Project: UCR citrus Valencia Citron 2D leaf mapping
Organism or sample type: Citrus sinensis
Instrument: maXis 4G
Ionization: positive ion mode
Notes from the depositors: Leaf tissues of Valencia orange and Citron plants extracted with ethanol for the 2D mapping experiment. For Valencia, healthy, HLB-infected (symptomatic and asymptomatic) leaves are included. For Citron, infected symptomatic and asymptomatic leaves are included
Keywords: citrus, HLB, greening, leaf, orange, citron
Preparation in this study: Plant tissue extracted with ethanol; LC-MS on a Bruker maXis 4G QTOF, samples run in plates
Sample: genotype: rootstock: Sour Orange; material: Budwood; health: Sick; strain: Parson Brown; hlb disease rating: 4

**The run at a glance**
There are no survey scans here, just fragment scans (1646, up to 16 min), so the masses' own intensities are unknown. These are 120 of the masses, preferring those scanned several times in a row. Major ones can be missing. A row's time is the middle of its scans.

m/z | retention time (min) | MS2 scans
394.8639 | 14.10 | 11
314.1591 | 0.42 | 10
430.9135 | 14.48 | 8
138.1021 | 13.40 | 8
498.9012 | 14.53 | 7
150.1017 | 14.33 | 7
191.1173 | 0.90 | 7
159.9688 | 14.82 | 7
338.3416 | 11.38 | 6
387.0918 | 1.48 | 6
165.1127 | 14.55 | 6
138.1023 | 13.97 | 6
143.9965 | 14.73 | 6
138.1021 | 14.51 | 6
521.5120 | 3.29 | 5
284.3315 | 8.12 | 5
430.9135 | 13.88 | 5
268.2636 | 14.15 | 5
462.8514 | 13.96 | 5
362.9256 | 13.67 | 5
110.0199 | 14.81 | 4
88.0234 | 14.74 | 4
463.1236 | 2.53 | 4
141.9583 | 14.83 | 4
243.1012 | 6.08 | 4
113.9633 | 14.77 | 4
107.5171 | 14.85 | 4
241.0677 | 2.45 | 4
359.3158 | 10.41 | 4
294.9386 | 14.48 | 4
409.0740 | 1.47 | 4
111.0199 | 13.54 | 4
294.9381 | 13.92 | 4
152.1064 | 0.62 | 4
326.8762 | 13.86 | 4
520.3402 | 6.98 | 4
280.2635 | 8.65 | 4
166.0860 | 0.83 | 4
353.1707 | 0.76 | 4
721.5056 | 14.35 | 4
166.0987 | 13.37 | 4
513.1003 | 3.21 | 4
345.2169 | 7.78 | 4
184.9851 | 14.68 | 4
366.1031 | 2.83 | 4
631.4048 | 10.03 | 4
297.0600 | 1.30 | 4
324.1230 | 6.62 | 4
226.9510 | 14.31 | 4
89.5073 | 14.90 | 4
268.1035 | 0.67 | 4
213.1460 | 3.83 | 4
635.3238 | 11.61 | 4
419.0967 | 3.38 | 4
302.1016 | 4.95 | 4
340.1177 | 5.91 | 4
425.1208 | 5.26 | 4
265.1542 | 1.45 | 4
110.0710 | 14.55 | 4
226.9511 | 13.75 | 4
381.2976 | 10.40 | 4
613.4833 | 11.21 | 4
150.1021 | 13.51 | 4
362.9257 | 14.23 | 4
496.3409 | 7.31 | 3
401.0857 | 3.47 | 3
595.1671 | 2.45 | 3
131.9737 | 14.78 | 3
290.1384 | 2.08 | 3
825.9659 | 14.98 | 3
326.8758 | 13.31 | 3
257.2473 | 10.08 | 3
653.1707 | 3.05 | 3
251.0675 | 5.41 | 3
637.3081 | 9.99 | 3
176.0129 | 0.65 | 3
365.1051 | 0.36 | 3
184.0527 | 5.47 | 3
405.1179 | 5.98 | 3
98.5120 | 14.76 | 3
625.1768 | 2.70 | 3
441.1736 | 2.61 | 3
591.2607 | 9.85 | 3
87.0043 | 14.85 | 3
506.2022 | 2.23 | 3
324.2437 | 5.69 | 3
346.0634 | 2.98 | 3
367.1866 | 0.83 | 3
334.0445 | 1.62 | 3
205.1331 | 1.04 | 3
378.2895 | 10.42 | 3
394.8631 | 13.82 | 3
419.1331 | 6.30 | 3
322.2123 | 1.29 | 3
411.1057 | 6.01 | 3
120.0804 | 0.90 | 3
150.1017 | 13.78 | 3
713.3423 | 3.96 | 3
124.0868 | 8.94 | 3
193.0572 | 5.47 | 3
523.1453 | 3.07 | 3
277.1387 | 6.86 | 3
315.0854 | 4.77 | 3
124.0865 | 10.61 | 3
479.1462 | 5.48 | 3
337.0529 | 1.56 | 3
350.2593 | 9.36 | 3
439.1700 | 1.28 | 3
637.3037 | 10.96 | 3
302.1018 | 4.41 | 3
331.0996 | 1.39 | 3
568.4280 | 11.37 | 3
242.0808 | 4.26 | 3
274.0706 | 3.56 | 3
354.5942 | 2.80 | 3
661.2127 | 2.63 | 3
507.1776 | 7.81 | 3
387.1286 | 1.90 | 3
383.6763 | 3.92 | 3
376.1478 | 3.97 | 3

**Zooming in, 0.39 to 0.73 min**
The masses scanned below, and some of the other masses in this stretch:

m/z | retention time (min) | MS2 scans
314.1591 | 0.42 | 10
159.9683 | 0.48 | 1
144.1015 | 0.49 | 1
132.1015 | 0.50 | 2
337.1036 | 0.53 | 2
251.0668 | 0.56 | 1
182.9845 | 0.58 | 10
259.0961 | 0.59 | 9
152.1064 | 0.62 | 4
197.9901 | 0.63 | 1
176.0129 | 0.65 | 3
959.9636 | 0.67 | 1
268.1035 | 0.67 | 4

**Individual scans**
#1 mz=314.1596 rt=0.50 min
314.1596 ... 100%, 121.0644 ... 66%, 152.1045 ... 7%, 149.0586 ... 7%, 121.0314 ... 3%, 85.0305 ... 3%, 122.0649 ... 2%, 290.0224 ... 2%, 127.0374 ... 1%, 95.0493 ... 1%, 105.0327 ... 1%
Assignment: Ion formula C15H24NO6+; adduct and structure open. This scan alone may not settle the call. Confidence 0.95.
Annotated peaks: 121.0644: C8H9O+ (C7H15NO5 lost) | 149.0586: C9H9O2+ (C6H15NO4 lost) | 314.1596: C15H24NO6+ precursor

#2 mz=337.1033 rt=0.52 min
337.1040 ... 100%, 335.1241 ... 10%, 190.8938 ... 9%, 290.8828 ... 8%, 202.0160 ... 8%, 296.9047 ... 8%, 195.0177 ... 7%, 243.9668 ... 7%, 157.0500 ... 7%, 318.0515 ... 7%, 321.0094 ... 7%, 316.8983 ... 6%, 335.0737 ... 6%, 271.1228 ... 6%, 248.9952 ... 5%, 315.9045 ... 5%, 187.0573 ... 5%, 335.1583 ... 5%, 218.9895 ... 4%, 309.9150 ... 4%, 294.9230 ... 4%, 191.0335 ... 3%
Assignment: Tentative composition C16H21N2O2S2+. This scan alone may not settle the call.

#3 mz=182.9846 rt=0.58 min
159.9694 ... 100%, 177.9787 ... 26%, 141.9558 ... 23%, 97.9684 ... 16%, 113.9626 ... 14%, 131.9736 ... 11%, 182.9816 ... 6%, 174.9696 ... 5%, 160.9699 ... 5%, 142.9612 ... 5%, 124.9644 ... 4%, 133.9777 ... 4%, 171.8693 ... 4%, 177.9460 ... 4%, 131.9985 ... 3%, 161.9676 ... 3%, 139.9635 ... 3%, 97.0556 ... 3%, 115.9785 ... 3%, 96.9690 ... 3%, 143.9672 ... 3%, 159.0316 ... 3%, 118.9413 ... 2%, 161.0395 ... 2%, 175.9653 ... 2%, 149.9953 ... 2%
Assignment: Reads as inorganic or metal-containing ion. Confidence 0.80.

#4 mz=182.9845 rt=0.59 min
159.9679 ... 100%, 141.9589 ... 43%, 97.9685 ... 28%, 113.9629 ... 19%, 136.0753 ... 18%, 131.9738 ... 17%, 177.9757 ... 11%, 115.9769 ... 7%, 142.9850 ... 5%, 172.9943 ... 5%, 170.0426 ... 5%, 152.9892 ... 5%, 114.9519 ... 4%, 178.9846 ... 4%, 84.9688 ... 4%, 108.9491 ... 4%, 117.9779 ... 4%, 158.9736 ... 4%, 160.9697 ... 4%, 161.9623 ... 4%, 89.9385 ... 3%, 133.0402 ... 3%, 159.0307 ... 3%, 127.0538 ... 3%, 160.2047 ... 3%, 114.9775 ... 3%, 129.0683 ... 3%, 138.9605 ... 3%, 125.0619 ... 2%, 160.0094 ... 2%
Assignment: Reads as inorganic or metal-containing ion. Confidence 0.80.

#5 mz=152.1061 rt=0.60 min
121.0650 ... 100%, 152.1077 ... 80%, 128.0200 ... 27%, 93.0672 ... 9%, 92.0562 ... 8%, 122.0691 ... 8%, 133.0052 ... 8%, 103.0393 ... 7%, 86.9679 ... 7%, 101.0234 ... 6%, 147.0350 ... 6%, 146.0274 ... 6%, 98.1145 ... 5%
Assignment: Ion formula C9H14NO+; adduct and structure open. This scan alone may not settle the call. Confidence 0.94.
Annotated peaks: 121.0650: C8H9O+ (CH5N lost) | 152.1077: C9H14NO+ precursor

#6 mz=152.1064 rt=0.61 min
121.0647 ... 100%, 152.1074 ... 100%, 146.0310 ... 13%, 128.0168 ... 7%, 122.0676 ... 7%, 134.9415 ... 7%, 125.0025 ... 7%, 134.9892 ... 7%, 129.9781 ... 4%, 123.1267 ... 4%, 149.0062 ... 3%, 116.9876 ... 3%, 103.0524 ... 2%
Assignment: Ion formula C9H14NO+; adduct and structure open. This scan alone may not settle the call. Confidence 0.98.
Annotated peaks: 121.0647: C8H9O+ (CH5N lost) | 152.1074: C9H14NO+ precursor

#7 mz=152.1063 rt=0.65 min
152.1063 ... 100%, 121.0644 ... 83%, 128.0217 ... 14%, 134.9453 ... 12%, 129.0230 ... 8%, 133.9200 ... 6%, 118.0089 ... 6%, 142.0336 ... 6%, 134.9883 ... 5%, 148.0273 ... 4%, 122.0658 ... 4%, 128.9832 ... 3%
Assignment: Ion formula C9H14NO+; adduct and structure open. This scan alone may not settle the call. Confidence 0.96.
Annotated peaks: 121.0644: C8H9O+ (CH5N lost) | 152.1063: C9H14NO+ precursor

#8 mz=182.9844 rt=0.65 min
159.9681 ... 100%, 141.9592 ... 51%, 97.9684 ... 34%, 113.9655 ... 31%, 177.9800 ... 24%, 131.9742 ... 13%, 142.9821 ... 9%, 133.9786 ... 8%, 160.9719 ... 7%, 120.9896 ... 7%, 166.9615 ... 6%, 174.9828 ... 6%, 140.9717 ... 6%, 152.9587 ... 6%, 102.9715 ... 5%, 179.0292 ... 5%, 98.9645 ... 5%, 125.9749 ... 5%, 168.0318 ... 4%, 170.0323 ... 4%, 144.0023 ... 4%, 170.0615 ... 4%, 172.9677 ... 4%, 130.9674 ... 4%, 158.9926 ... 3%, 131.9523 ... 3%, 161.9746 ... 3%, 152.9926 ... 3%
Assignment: Reads as inorganic or metal-containing ion. Confidence 0.80.

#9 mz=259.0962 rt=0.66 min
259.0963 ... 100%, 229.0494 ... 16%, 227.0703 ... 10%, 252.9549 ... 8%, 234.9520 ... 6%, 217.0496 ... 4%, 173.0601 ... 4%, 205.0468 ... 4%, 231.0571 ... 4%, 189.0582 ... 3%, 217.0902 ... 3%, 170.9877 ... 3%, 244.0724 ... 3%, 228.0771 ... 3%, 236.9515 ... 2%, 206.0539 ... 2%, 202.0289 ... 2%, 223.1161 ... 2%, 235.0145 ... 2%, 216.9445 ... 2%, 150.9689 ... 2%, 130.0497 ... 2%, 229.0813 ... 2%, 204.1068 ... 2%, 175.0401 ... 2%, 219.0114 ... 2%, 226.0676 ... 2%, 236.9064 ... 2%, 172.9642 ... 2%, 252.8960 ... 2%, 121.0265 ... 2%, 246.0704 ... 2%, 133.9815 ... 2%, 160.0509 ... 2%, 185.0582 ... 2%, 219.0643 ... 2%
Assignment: Ion formula C15H15O4+; adduct and structure open.

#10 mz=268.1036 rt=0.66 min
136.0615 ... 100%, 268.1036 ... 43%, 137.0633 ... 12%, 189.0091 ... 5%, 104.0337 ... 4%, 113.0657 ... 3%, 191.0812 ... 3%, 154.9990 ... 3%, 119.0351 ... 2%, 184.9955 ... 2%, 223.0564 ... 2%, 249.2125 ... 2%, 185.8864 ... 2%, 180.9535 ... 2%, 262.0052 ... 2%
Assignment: Likely Adenosine, Nc1ncnc2c1ncn2C1OC(CO)C(O)C1O (C10H13N5O4, [M+H]+). This scan alone may not settle the call. Confidence 0.70.
Annotated peaks: 136.0615: C5H6N5+ protonated adenine | 268.1036: C10H14N5O4+ precursor
Structure candidates for C10H13N5O4 [M+H]+, most likely first: Adenosine, Nc1ncnc2c1ncn2C1OC(CO)C(O)C1O 0.70 | none of these 0.30

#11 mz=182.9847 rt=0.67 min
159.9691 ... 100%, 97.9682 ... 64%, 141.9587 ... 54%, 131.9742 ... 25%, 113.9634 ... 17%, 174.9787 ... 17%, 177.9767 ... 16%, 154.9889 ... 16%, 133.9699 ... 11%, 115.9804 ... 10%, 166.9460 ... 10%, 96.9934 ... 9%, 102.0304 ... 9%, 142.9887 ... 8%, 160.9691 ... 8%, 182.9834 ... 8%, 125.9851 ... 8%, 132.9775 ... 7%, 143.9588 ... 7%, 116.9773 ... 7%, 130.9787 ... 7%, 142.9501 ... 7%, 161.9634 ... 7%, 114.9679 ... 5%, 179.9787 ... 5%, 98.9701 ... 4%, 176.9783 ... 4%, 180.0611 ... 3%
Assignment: Reads as inorganic or metal-containing ion. Confidence 0.80.

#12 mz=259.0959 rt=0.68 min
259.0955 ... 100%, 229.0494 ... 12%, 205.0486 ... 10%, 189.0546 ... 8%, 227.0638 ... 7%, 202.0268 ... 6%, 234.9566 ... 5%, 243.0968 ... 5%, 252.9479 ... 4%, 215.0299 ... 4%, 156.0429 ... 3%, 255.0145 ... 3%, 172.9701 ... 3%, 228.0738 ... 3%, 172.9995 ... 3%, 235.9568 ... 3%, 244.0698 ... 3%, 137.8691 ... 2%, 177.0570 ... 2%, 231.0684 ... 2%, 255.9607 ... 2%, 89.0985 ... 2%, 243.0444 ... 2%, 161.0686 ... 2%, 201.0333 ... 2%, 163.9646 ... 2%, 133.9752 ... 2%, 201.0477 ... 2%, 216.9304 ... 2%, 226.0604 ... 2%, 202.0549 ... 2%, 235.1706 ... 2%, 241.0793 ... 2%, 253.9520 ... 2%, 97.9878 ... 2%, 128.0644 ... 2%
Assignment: Likely formula C15H14O4 ([M+H]+, ion C15H15O4+).

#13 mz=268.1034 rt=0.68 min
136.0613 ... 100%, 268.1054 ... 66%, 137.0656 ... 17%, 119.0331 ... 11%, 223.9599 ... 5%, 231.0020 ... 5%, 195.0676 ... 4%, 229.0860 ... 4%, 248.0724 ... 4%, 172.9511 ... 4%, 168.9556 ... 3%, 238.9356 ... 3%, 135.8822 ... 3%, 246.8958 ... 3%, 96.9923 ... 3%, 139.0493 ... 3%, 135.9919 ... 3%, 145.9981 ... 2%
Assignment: Likely Adenosine, Nc1ncnc2c1ncn2C1OC(CO)C(O)C1O (C10H13N5O4, [M+H]+). Confidence 0.73.
Annotated peaks: 119.0331: C4H7O4+ (C6H7N5 lost) | 136.0613: C5H6N5+ protonated adenine | 268.1054: C10H14N5O4+ precursor
Structure candidates for C10H13N5O4 [M+H]+, most likely first: Adenosine, Nc1ncnc2c1ncn2C1OC(CO)C(O)C1O 0.73 | none of these 0.27

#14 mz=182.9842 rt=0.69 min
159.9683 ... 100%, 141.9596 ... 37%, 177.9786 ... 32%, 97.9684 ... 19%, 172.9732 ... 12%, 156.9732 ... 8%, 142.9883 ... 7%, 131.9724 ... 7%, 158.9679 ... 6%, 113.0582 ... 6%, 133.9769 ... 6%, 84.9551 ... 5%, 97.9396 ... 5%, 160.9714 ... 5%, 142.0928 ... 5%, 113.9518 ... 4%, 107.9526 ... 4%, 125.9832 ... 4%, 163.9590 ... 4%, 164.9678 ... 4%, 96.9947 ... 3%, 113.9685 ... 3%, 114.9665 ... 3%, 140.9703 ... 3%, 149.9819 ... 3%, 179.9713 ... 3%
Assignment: Reads as inorganic or metal-containing ion. Confidence 0.80.

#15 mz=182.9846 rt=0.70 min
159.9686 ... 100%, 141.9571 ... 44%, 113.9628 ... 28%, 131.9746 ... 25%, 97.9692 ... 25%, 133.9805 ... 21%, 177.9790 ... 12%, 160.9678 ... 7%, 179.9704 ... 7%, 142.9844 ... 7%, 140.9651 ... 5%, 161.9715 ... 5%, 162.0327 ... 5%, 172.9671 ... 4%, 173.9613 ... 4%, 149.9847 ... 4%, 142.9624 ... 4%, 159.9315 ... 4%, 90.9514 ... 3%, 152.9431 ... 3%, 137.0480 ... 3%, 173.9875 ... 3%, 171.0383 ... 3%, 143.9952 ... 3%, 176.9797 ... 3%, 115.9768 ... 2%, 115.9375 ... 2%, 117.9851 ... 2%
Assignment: Reads as inorganic or metal-containing ion. Confidence 0.80.

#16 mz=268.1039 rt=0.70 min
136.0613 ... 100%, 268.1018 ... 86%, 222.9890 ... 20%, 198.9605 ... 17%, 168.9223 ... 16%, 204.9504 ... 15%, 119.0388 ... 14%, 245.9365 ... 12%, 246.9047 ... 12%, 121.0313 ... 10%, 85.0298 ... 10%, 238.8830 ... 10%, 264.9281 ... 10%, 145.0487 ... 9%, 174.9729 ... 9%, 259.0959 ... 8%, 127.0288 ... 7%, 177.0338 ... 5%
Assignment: Likely formula C10H13N5O4 ([M+H]+, ion C10H14N5O4+).

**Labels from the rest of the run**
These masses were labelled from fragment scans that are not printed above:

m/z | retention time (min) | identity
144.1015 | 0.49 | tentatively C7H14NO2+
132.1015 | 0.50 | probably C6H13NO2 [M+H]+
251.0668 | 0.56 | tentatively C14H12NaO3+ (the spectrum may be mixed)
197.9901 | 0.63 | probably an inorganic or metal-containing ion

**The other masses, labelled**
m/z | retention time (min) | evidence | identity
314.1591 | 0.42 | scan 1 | probably C15H24NO6+
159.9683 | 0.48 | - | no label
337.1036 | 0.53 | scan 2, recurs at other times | tentatively C16H21N2O2S2+ (perhaps background, or a peak's tail)
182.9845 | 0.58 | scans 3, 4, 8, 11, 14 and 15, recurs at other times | probably an inorganic or metal-containing ion (perhaps background, or a peak's tail)
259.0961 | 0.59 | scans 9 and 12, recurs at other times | probably C15H14O4 [M+H]+ (perhaps background, or a peak's tail)
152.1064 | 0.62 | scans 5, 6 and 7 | probably C9H14NO+
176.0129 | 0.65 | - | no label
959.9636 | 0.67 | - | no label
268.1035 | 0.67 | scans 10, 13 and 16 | likely Adenosine, C10H13N5O4 [M+H]+